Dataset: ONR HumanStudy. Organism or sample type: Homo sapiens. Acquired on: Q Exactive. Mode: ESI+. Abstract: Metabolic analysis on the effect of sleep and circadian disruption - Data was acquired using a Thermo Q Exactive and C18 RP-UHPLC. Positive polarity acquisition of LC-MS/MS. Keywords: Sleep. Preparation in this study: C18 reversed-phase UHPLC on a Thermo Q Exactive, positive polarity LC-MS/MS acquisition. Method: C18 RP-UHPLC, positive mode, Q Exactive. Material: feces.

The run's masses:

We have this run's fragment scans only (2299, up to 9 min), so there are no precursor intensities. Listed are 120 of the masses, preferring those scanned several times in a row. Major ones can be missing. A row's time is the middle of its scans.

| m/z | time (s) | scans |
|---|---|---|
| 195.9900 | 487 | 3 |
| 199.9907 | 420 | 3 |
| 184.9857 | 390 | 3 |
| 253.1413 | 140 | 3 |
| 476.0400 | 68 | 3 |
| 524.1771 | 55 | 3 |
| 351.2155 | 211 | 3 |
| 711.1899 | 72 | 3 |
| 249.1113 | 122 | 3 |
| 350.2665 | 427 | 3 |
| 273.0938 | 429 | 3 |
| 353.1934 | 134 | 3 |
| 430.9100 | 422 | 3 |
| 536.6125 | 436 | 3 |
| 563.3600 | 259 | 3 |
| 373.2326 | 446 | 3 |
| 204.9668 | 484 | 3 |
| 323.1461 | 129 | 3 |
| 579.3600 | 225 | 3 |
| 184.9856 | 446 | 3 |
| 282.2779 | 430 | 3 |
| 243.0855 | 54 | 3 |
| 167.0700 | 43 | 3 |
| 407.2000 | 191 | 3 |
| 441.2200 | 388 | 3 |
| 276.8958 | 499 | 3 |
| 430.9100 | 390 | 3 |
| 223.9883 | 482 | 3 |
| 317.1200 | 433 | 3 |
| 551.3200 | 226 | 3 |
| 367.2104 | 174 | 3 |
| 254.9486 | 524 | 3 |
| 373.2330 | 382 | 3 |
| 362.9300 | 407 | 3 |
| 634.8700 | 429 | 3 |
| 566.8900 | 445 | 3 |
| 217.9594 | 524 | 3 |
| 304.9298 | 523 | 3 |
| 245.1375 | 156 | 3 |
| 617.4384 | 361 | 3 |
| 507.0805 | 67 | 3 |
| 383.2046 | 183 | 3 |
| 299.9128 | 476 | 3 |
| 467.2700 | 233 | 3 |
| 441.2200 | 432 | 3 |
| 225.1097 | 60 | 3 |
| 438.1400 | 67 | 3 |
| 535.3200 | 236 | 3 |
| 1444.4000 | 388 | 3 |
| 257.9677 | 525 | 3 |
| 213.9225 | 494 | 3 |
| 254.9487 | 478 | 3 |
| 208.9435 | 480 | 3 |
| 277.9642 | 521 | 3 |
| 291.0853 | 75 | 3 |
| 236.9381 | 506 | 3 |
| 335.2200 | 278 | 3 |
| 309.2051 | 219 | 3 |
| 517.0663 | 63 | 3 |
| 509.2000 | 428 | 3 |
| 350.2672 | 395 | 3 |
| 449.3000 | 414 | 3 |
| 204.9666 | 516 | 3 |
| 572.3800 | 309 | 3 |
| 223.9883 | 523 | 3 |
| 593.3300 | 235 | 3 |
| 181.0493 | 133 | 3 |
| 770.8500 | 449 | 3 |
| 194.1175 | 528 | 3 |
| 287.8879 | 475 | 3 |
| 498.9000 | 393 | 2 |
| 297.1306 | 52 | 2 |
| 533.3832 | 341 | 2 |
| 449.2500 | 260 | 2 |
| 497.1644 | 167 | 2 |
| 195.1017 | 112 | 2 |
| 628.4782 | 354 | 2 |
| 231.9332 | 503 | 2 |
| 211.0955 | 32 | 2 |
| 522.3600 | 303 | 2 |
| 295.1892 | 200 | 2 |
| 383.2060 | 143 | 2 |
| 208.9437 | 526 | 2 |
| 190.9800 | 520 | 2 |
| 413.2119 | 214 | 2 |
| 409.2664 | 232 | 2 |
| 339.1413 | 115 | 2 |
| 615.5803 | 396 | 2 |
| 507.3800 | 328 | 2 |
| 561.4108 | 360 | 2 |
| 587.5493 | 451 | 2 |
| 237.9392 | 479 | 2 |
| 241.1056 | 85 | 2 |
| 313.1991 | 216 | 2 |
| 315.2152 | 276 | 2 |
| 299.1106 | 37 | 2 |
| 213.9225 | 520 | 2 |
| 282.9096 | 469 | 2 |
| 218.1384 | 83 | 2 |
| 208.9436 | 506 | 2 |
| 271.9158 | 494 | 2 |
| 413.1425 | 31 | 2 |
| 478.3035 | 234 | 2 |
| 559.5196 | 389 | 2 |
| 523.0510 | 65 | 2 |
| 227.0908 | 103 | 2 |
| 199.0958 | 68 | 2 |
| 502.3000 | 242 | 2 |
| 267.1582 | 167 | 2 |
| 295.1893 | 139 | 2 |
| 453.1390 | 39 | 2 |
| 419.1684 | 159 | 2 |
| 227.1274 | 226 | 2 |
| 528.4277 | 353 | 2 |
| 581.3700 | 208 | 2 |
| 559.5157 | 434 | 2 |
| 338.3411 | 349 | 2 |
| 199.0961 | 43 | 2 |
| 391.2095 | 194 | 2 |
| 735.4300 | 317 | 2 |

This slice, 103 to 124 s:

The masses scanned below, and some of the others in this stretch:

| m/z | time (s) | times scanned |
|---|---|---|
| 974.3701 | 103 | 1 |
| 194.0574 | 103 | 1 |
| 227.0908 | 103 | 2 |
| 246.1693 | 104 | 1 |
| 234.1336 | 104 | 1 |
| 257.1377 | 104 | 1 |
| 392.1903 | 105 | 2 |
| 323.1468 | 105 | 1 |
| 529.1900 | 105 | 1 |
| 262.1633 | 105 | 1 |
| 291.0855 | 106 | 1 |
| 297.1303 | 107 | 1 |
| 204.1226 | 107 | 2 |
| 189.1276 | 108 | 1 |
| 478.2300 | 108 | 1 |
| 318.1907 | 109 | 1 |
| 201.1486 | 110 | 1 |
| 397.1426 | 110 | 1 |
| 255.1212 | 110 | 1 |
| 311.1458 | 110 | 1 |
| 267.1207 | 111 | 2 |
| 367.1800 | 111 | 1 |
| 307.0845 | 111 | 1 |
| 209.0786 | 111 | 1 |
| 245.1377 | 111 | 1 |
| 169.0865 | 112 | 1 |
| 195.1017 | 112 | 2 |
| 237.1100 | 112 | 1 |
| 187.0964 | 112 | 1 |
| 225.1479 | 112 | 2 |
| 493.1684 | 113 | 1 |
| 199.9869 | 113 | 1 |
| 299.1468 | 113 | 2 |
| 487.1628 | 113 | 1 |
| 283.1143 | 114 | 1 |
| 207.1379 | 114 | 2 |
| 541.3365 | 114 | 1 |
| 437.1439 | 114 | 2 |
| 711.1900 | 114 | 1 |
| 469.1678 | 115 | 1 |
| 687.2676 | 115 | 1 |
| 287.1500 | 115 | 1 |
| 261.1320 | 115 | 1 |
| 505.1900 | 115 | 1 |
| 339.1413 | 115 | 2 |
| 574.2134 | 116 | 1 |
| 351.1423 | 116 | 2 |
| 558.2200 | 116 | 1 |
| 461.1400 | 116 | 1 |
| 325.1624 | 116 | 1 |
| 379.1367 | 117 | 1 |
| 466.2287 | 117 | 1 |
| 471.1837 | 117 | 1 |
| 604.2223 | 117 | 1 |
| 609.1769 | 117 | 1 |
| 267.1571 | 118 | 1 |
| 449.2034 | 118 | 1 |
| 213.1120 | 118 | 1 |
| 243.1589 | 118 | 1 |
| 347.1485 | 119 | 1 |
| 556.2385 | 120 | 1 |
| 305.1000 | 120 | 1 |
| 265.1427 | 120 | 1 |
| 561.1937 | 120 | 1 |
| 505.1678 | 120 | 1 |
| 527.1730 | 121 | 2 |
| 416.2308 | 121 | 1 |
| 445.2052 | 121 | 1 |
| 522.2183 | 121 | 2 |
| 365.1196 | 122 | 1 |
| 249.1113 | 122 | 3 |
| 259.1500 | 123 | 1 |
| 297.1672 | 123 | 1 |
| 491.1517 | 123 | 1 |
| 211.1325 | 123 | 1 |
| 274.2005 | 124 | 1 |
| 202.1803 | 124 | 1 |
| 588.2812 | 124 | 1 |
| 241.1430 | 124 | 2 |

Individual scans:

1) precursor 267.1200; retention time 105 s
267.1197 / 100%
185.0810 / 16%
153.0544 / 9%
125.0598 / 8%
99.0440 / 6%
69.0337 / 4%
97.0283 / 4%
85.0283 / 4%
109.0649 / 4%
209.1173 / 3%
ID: C12H20NaO5+; most likely C12H20O5 as [M+Na]+. No structure assigned. A better scan would help confirm this.
Peak assignments:
- 69.0337 C4H5O+
- 85.0283 C4H5O2+
- 97.0283 C5H5O2+
- 99.0440 C5H7O2+
- 109.0649 C7H9O+
- 125.0598 C7H9O2+
- 153.0544 C8H9O3+
- 185.0810 C9H13O4+
- 209.1173 C12H17O3+
- 267.1197 C12H20NaO5+ precursor

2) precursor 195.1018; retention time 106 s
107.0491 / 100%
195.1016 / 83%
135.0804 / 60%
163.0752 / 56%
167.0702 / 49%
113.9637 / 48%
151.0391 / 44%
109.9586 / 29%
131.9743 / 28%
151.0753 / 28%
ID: C11H15O3+; most likely C11H14O3 as [M+H]+. No structure assigned.
Peak assignments:
- 107.0491 C7H7O+
- 151.0391 C8H7O3+
- 151.0753 C9H11O2+
- 163.0752 C10H11O2+
- 167.0702 C9H11O3+
- 195.1016 C11H15O3+ precursor

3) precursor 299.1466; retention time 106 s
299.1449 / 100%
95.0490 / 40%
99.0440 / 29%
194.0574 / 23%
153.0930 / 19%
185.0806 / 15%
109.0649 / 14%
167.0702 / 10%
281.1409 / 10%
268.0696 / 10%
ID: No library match. No confident formula.

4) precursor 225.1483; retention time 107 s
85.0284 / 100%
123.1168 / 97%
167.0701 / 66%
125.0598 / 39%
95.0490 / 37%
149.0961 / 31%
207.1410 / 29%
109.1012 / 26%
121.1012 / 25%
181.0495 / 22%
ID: C13H21O3+; most likely C13H20O3 as [M+H]+. No structure assigned.
Peak assignments:
- 85.0284 C4H5O2+
- 95.0490 C6H7O+
- 109.1012 C8H13+
- 123.1168 C9H15+
- 125.0598 C7H9O2+
- 167.0701 C9H11O3+

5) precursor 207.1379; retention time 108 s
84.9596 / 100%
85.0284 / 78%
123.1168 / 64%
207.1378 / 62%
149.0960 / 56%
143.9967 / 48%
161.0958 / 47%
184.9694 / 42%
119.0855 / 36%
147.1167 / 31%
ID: Elutes with scan 4, and together they fit one molecule, C13H20O3, as [M+H]+ there and [M+H-H2O]+ here. So this ion is probably C13H19O2+.
Structure candidates for C13H18O2 [M+H]+, most likely first:
- 3,5,5-trimethyl-4-[(E)-3-oxobut-1-enyl]cyclohex-3-en-1-one, CC(=O)C=CC1=C(C)CC(=O)CC1(C)C: 0.07
- 4-Oxo-b-ionone, CC(=O)C=CC1=C(C)C(=O)CCC1(C)C: 0.03
- something else: 0.90
Peak assignments:
- 85.0284 C4H5O2+
- 119.0855 C9H11+
- 123.1168 C9H15+
- 147.1167 C11H15+
- 161.0958 C11H13O+
- 207.1378 C13H19O2+ precursor

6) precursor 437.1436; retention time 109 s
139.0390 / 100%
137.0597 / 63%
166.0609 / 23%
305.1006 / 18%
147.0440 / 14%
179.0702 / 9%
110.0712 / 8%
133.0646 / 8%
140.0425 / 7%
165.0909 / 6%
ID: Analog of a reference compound (OCC1OC(Oc2cc(O)c3c(c2)OC(c2ccc(O)c(O)c2)C(O)C3)C(O)C1O); mass difference +14.0157, +CH2. Formula C21H24O10, [M+H]+. The link is tentative.
Peak assignments:
- 133.0646 C9H9O+
- 137.0597 C8H9O2+
- 139.0390 C7H7O3+
- 147.0440 C9H7O2+
- 179.0702 C10H11O3+
- 305.1006 C16H17O6+

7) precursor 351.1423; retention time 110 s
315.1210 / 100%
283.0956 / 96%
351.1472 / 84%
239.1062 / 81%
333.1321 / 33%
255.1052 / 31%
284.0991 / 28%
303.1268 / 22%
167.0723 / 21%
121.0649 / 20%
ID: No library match. No confident formula. Mass differences fit H2O to 333.1321, 2 H2O to 315.1210.

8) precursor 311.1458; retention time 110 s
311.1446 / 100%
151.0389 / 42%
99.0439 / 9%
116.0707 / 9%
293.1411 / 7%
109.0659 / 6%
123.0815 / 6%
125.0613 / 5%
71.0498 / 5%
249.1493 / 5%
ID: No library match. No confident formula. Fragments with one fitting formula: 116.0707 C5H10NO2+, 109.0659 C7H9O+, 71.0498 C4H7O+.

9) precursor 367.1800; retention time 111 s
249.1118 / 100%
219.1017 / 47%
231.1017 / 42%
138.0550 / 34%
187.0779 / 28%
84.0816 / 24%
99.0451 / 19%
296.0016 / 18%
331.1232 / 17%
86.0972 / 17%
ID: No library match. Formula candidates: C17H27N4O3S+ 0.16. Fragments with one fitting formula: 99.0451 C5H7O2+, 86.0972 C5H12N+, 84.0816 C5H10N+.

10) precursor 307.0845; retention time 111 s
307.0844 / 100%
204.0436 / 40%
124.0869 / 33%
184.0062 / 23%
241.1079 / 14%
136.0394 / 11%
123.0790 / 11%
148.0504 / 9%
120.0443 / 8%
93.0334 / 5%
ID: [M+H]+ of C13H14N4O3S, probably Cc1cc(C)nc(NS(=O)(=O)c2ccc(NC=O)cc2)n1. Class: Benzene and substituted derivatives.
Structure candidates for C13H14N4O3S [M+H]+, most likely first:
- Cc1cc(C)nc(NS(=O)(=O)c2ccc(NC=O)cc2)n1: 0.73
- something else: 0.27
Peak assignments:
- 93.0334 C6H5O+
- 120.0443 C7H6NO+ from *c1ccc(NC=O)cc1
- 124.0869 C6H10N3+ from *Nc1nc(C)cc(C)n1
- 136.0394 C7H6NO2+
- 148.0504 C7H6N3O+
- 184.0062 C7H6NO3S+ from *S(=O)(=O)c1ccc(NC=O)cc1
- 204.0436 C6H10N3O3S+
- 241.1079 C13H13N4O+
- 307.0844 C13H15N4O3S+ precursor

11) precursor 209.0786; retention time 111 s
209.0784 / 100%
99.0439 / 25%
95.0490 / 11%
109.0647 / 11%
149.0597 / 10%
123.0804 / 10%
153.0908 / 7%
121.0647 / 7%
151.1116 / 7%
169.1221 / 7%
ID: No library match. No confident formula.

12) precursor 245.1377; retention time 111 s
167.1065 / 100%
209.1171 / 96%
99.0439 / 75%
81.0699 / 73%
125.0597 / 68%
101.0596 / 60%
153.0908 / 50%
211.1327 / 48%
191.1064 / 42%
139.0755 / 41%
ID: Composition C12H21O5+; not identified further.
Peak assignments:
- 81.0699 C6H9+
- 99.0439 C5H7O2+
- 101.0596 C5H9O2+
- 125.0597 C7H9O2+
- 139.0755 C8H11O2+
- 167.1065 C10H15O2+
- 191.1064 C12H15O2+
- 209.1171 C12H17O3+

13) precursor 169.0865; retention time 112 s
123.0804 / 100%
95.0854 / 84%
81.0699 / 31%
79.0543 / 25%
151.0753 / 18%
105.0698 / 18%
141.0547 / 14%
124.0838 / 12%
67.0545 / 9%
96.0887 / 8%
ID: Composition C9H13O3+; not identified further.
Peak assignments:
- 67.0545 C5H7+
- 79.0543 C6H7+
- 81.0699 C6H9+
- 95.0854 C7H11+
- 105.0698 C8H9+
- 141.0547 C7H9O3+
- 151.0753 C9H11O2+

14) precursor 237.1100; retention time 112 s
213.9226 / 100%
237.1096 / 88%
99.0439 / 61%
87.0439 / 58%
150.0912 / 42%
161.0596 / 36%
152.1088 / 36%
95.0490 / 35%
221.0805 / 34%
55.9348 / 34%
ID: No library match. No confident formula. Fragments with one fitting formula: 87.0439 C4H7O2+.

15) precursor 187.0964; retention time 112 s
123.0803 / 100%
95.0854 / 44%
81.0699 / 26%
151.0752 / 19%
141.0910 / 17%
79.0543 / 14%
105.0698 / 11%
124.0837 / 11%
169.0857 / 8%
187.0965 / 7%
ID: Composition C9H15O4+; not identified further.
Peak assignments:
- 79.0543 C6H7+
- 81.0699 C6H9+
- 95.0854 C7H11+
- 105.0698 C8H9+
- 141.0910 C8H13O2+
- 151.0752 C9H11O2+
- 169.0857 C9H13O3+
- 187.0965 C9H15O4+ precursor

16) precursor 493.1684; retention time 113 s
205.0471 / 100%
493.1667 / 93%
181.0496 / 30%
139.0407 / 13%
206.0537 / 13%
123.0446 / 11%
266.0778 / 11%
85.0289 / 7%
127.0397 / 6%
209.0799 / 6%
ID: C22H30NaO11+; most likely C22H30O11 as [M+Na]+. No structure assigned. A better scan would help confirm this.
Structure candidates for C22H30O11 [M+Na]+, most likely first:
- COc1cc(C(O)C(CO)Oc2c(OC)cc(C(O)C(O)CO)cc2OC)cc(OC)c1O (in silico): 0.15
- something else: 0.85
Peak assignments:
- 85.0289 C4H5O2+
- 123.0446 C7H7O2+
- 127.0397 C6H7O3+
- 181.0496 C9H9O4+
- 205.0471 C9H10NaO4+
- 206.0537 C9H11NaO4+•
- 493.1667 C22H30NaO11+ precursor

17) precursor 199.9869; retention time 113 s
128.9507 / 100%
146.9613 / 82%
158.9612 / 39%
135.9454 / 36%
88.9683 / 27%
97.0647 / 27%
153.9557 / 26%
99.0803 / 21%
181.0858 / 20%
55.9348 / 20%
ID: Reads as inorganic or metal-containing ion.

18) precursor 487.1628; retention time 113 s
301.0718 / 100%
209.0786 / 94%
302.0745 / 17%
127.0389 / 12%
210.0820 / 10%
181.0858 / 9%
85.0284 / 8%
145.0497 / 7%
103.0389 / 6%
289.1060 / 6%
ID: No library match. No confident formula. Fragments with one fitting formula: 103.0389 C4H7O3+, 85.0284 C4H5O2+.

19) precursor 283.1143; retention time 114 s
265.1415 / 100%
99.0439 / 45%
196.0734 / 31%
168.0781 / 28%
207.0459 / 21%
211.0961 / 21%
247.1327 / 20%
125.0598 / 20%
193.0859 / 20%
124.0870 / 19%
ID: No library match. No confident formula.

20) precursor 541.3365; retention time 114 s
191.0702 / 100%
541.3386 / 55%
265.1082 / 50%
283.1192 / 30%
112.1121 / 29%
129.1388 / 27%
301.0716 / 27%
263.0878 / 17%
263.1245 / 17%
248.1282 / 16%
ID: C30H45N4O5+; most likely C30H44N4O5 as [M+H]+. No structure assigned. A better scan would help confirm this.
Peak assignments:
- 112.1121 C7H14N+
- 129.1388 C7H17N2+
- 191.0702 C11H11O3+
- 248.1282 C14H18NO3+
- 263.1245 C13H17N3O3+•
- 283.1192 C15H15N4O2+
- 541.3386 C30H45N4O5+ precursor

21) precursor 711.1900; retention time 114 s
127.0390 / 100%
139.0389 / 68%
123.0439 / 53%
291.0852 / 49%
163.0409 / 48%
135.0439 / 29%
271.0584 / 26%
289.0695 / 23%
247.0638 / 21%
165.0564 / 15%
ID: C35H35O16+; most likely C35H34O16 as [M+H]+. No structure assigned. Class: Flavonoids.
Structure candidates for C35H34O16 [M+H]+, most likely first:
- Oc1cc(O)c2c(c1)OC(c1ccc(O)c(O)c1)C(OC1OCC(O)C(O)C1O)C2c1c(O)cc(O)c2c1OC(c1ccc(O)c(O)c1)C(O)C2 (in silico): 0.16
- Oc1cc(O)c2c(c1)OC(c1ccc(O)c(O)c1)C(O)C2c1c(OC2OCC(O)C(O)C2O)cc(O)c2c1OC(c1ccc(O)c(O)c1)C(O)C2: 0.06
- something else: 0.78
Peak assignments:
- 123.0439 C7H7O2+
- 127.0390 C6H7O3+
- 135.0439 C8H7O2+
- 139.0389 C7H7O3+
- 271.0584 C15H11O5+
- 289.0695 C15H13O6+
- 291.0852 C15H15O6+

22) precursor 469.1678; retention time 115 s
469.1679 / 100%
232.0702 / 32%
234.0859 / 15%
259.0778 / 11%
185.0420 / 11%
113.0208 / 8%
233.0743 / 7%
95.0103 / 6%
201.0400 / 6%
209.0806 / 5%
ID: Tentatively COc1cc(C=CCO)cc(OC)c1OC(CO)COC1OC(CO)C(O)C(O)C1O or a related isomer (C20H30O11, [M+Na]+). A better scan would help confirm this.
Structure candidates for C20H30O11 [M+Na]+, most likely first:
- COc1cc(C=CCO)cc(OC)c1OC(CO)COC1OC(CO)C(O)C(O)C1O: 0.35
- something else: 0.65
Peak assignments:
- 95.0103 C3H4NaO2+
- 113.0208 C3H6NaO3+
- 185.0420 C6H10NaO5+
- 201.0400 C8H9O6+
- 209.0806 C11H13O4+
- 232.0702 C11H13NaO4+•
- 234.0859 C11H15NaO4+•
- 259.0778 C9H16NaO7+
- 469.1679 C20H30NaO11+ precursor

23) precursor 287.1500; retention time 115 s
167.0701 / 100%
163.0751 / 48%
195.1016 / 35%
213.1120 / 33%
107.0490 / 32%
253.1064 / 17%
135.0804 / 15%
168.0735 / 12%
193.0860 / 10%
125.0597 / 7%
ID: C14H23O6+; most likely C14H22O6 as [M+H]+. No structure assigned.
Structure candidates for C14H22O6 [M+H]+, most likely first:
- COc1cc(CCCO)cc(OC)c1OC(CO)CO: 0.14
- something else: 0.86
Peak assignments:
- 107.0490 C7H7O+
- 125.0597 C7H9O2+
- 167.0701 C9H11O3+
- 193.0860 C11H13O3+
- 195.1016 C11H15O3+
- 213.1120 C11H17O4+
- 253.1064 C13H17O5+

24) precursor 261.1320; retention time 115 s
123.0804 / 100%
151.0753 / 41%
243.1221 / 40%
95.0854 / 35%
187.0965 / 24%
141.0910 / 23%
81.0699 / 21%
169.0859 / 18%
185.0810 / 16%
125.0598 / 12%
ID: Tentative composition C12H21O6+. This ion alone may not settle the call.
Peak assignments:
- 81.0699 C6H9+
- 95.0854 C7H11+
- 125.0598 C7H9O2+
- 141.0910 C8H13O2+
- 151.0753 C9H11O2+
- 169.0859 C9H13O3+
- 185.0810 C9H13O4+
- 187.0965 C9H15O4+
- 243.1221 C12H19O5+

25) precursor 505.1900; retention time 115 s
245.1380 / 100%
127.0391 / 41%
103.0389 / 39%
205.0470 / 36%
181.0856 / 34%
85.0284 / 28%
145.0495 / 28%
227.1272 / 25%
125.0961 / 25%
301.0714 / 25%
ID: C22H33O13+; most likely C22H32O13 as [M+H]+. No structure assigned.
Peak assignments:
- 85.0284 C4H5O2+
- 103.0389 C4H7O3+
- 127.0391 C6H7O3+
- 145.0495 C6H9O4+
- 181.0856 C10H13O3+
- 227.1272 C12H19O4+
- 245.1380 C12H21O5+

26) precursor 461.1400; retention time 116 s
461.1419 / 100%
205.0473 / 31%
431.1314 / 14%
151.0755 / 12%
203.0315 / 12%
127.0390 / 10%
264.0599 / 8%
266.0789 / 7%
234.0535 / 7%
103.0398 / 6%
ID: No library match. No confident formula. Mass differences fit CH2O to 431.1314.

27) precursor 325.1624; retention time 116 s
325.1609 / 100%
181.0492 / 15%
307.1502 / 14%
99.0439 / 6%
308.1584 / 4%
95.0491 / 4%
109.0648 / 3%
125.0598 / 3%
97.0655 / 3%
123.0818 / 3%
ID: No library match. No confident formula. Mass differences fit H2O to 307.1502. Fragments with one fitting formula: 97.0655 C6H9O+.

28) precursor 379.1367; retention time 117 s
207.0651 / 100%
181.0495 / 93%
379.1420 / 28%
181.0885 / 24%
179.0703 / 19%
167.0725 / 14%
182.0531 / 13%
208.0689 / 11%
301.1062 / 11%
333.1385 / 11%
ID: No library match. No confident formula.

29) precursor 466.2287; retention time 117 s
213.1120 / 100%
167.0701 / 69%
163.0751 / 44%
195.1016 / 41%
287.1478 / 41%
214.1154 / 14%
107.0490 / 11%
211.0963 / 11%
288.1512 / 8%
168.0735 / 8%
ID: C20H36NO11+; most likely C20H32O11 as [M+NH4]+. No structure assigned.
Structure candidates for C20H32O11 [M+NH4]+, most likely first:
- COc1cc(CCCO)cc(OC)c1OC(CO)COC1OC(CO)C(O)C(O)C1O (in silico): 0.14
- COc1cc(OC(CO)COC2OC(CO)C(O)C(O)C2O)c(OC)cc1CCCO: 0.06
- something else: 0.80
Peak assignments:
- 107.0490 C7H7O+
- 163.0751 C10H11O2+
- 167.0701 C9H11O3+
- 195.1016 C11H15O3+
- 211.0963 C11H15O4+
- 213.1120 C11H17O4+
- 287.1478 C14H23O6+

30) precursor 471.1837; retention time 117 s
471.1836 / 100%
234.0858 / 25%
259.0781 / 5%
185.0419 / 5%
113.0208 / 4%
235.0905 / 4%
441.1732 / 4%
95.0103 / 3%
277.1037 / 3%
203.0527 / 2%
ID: Appears at about the same time as scan 16, and together they fit one molecule, C22H30O11, as [M+Na]+ there and [M+H]+ here. Going by this scan only: C20H32NaO11+; most likely C20H32O11 as [M+Na]+. No structure assigned. Class: Benzene and substituted derivatives.
Structure candidates for C20H32O11 [M+Na]+, most likely first:
- COc1cc(CCCO)cc(OC)c1OC(CO)COC1OC(CO)C(O)C(O)C1O (in silico): 0.19
- COc1cc(OC(CO)COC2OC(CO)C(O)C(O)C2O)c(OC)cc1CCCO: 0.13
- something else: 0.68
Peak assignments:
- 95.0103 C3H4NaO2+
- 113.0208 C3H6NaO3+
- 185.0419 C6H10NaO5+
- 203.0527 C6H12NaO6+
- 234.0858 C11H15NaO4+•
- 259.0781 C9H16NaO7+
- 277.1037 C13H18NaO5+
- 441.1732 C19H30NaO10+
- 471.1836 C20H32NaO11+ precursor

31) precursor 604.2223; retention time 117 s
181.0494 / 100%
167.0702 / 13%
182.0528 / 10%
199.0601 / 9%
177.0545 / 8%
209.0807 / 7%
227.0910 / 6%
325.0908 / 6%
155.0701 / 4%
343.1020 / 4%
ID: C26H38NO15+; most likely C26H34O15 as [M+NH4]+. No structure assigned. Class: Tannins.
Structure candidates for C26H34O15 [M+NH4]+, most likely first:
- COc1cc(C(=O)OCC2OC(OC(CO)C(O)c3cc(OC)c(O)c(OC)c3)C(O)C(O)C2O)cc(OC)c1O: 0.45
- COc1cc(C(=O)OCC2OC(Oc3c(OC)cc(C(O)C(O)CO)cc3OC)C(O)C(O)C2O)cc(OC)c1O (in silico): 0.10
- something else: 0.45
Peak assignments:
- 155.0701 C8H11O3+
- 167.0702 C9H11O3+
- 177.0545 C10H9O3+
- 181.0494 C9H9O4+
- 199.0601 C9H11O5+
- 209.0807 C11H13O4+
- 227.0910 C11H15O5+
- 325.0908 C15H17O8+
- 343.1020 C15H19O9+

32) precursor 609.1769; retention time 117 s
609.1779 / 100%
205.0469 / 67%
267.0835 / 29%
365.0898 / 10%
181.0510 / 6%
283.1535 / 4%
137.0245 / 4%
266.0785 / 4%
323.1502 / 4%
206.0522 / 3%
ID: Comes out with scan 31, and the two masses fit one molecule, C26H34O15, as [M+NH4]+ there and [M+Na]+ here. That would make the ion C26H34NaO15+.
Structure candidates for C26H34O15 [M+Na]+, most likely first:
- COc1cc(C(=O)OCC2OC(OC(CO)C(O)c3cc(OC)c(O)c(OC)c3)C(O)C(O)C2O)cc(OC)c1O: 0.22
- COc1cc(C(=O)OCC2OC(Oc3c(OC)cc(C(O)C(O)CO)cc3OC)C(O)C(O)C2O)cc(OC)c1O (in silico): 0.15
- something else: 0.63
Peak assignments:
- 205.0469 C9H10NaO4+
- 267.0835 C11H16NaO6+
- 323.1502 C17H23O6+
- 365.0898 C10H21O14+
- 609.1779 C26H34NaO15+ precursor

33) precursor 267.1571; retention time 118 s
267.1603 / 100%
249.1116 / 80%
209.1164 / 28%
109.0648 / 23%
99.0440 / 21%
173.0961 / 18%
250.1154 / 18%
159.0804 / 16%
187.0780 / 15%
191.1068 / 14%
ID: Tentative composition C15H23O4+. A better scan would help confirm this.
Peak assignments:
- 99.0440 C5H7O2+
- 109.0648 C7H9O+
- 173.0961 C12H13O+
- 191.1068 C12H15O2+
- 209.1164 C12H17O3+
- 267.1603 C15H23O4+ precursor

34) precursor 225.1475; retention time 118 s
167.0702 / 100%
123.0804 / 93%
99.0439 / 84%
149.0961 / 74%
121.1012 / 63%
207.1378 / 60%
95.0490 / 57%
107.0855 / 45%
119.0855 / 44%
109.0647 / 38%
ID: C13H21O3+; most likely C13H20O3 as [M+H]+. No structure assigned.
Peak assignments:
- 95.0490 C6H7O+
- 99.0439 C5H7O2+
- 107.0855 C8H11+
- 109.0647 C7H9O+
- 119.0855 C9H11+
- 167.0702 C9H11O3+
- 207.1378 C13H19O2+

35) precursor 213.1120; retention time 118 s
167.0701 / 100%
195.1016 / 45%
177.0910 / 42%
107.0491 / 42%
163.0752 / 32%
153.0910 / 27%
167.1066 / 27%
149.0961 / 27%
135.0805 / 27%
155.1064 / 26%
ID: Composition C11H17O4+; not identified further. Class: Phenols. Possibly formed in the source.
Peak assignments:
- 107.0491 C7H7O+
- 155.1064 C9H15O2+
- 163.0752 C10H11O2+
- 167.0701 C9H11O3+
- 167.1066 C10H15O2+
- 177.0910 C11H13O2+
- 195.1016 C11H15O3+

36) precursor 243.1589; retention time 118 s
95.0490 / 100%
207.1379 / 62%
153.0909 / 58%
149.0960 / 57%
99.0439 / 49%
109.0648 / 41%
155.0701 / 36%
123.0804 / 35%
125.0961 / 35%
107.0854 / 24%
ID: C13H23O4+; most likely C13H22O4 as [M+H]+. No structure assigned.
Peak assignments:
- 95.0490 C6H7O+
- 99.0439 C5H7O2+
- 107.0854 C8H11+
- 109.0648 C7H9O+
- 155.0701 C8H11O3+
- 207.1379 C13H19O2+

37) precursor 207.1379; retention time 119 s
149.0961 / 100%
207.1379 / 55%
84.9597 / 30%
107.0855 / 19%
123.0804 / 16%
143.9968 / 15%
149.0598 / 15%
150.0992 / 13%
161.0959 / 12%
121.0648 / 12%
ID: Appears at about the same time as scan 4, and the two masses fit one molecule, C13H20O3, as [M+H]+ there and [M+H-H2O]+ here. The ion is then C13H19O2+.
Peak assignments:
- 107.0855 C8H11+
- 121.0648 C8H9O+
- 149.0598 C9H9O2+
- 161.0959 C11H13O+
- 207.1379 C13H19O2+ precursor

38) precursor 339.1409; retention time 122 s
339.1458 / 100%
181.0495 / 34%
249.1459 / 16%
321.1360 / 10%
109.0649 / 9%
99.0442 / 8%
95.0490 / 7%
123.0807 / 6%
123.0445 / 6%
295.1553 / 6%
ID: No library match. No confident formula.

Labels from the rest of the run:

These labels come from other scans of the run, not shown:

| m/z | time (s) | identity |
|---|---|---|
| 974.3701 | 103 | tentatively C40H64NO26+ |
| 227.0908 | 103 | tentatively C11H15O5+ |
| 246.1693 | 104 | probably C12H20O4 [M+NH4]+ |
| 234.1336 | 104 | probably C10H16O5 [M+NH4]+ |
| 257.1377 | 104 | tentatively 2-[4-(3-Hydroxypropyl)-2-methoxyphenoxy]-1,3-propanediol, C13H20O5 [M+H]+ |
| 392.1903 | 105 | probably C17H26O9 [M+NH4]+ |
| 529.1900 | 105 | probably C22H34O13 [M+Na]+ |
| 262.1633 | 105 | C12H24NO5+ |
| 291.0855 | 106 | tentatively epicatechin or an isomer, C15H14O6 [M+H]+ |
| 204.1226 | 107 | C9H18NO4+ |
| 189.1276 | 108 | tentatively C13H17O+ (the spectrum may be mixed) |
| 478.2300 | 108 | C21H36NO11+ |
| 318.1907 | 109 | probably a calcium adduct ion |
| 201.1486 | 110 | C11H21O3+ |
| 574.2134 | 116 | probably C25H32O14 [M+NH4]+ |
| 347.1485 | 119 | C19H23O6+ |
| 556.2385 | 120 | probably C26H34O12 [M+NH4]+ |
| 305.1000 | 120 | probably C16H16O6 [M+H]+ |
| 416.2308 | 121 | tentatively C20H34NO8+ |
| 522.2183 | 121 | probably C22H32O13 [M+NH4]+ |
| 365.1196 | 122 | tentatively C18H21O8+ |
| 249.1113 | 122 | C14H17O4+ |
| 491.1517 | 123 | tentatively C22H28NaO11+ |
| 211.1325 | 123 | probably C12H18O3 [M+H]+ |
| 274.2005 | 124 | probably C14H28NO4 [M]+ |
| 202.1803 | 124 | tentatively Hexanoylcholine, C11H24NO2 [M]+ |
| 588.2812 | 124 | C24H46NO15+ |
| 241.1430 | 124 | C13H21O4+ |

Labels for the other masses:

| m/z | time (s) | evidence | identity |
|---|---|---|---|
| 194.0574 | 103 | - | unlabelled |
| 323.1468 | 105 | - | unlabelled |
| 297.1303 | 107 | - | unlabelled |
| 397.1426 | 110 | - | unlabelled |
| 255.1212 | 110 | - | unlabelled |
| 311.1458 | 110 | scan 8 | unlabelled |
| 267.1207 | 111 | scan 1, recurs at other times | probably C12H20O5 [M+Na]+ (perhaps background, or a peak's tail) |
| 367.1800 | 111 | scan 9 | unlabelled |
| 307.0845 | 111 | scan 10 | likely Cc1cc(C)nc(NS(=O)(=O)c2ccc(NC=O)cc2)n1, C13H14N4O3S [M+H]+ |
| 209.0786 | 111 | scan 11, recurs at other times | unlabelled (perhaps background, or a peak's tail) |
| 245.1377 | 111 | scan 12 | C12H21O5+ |
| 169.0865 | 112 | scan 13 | C9H13O3+ |
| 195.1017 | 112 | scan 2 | probably C11H14O3 [M+H]+ |
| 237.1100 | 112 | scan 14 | unlabelled |
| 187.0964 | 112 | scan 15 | C9H15O4+ |
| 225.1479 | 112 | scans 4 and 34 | probably C13H20O3 [M+H]+ |
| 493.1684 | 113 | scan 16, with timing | probably C22H30O11 [M+Na]+, though it may just be [M+2Na-H]+ of the molecule that gives 466.2287 (C20H32O11) |
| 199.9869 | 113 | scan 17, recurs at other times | probably an inorganic or metal-containing ion (perhaps background, or a peak's tail) |
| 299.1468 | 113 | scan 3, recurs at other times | unlabelled (perhaps background, or a peak's tail) |
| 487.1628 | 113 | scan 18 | unlabelled |
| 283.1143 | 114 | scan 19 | unlabelled |
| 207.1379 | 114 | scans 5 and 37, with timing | probably [M+H-H2O]+ of the molecule that gives 225.1479 (C13H20O3) |
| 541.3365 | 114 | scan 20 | probably C30H44N4O5 [M+H]+ |
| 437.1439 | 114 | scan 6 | probably C21H24O10 [M+H]+ |
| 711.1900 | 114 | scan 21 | probably C35H34O16 [M+H]+ |
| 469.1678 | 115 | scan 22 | tentatively COc1cc(C=CCO)cc(OC)c1OC(CO)COC1OC(CO)C(O)C(O)C1O or an isomer, C20H30O11 [M+Na]+ |
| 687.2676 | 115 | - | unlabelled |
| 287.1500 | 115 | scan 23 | probably C14H22O6 [M+H]+ |
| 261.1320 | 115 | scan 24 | tentatively C12H21O6+ |
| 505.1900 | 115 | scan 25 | probably C22H32O13 [M+H]+ |
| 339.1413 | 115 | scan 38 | unlabelled |
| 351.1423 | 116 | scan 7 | unlabelled |
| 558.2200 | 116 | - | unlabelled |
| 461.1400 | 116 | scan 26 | unlabelled |
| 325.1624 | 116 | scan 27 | unlabelled |
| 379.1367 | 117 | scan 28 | unlabelled |
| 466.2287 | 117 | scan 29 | probably C20H32O11 [M+NH4]+ |
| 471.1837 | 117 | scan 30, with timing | probably [M+Na]+ of the molecule that gives 466.2287 (C20H32O11) |
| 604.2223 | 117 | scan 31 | probably C26H34O15 [M+NH4]+ |
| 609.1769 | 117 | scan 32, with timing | probably [M+Na]+ of the molecule that gives 604.2223 (C26H34O15) |
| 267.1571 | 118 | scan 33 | tentatively C15H23O4+ |
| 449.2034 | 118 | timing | probably [M+H]+ of the molecule that gives 466.2287 (C20H32O11) |
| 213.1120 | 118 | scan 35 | C11H17O4+ |
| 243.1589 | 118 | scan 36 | probably C13H22O4 [M+H]+ |
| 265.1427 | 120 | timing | probably [M+Na]+ of the molecule that gives 243.1589 (C13H22O4) |
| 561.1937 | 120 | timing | probably [M+Na]+ of the molecule that gives 556.2385 (C26H34O12) |
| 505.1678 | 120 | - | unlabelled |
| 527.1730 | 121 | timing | probably [M+Na]+ of the molecule that gives 522.2183 (C22H32O13) |
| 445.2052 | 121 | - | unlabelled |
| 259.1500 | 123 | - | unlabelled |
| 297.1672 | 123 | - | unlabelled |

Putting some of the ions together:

- At 112 s, 2 masses probably come from one molecule, C13H20O3: 225.1479 [M+H]+ and 207.1379 [M+H-H2O]+.
- At 117 s, 3 masses probably come from one molecule, C20H32O11: 466.2287 [M+NH4]+, 449.2034 [M+H]+ and 471.1837 [M+Na]+.
- At 117 s, 2 masses probably come from one molecule, C26H34O15: 604.2223 [M+NH4]+ and 609.1769 [M+Na]+.
- At 118 s, 2 masses probably come from one molecule, C13H22O4: 243.1589 [M+H]+ and 265.1427 [M+Na]+.
- At 120 s, 2 masses probably come from one molecule, C26H34O12: 556.2385 [M+NH4]+ and 561.1937 [M+Na]+.
- At 121 s, 2 masses probably come from one molecule, C22H32O13: 522.2183 [M+NH4]+ and 527.1730 [M+Na]+.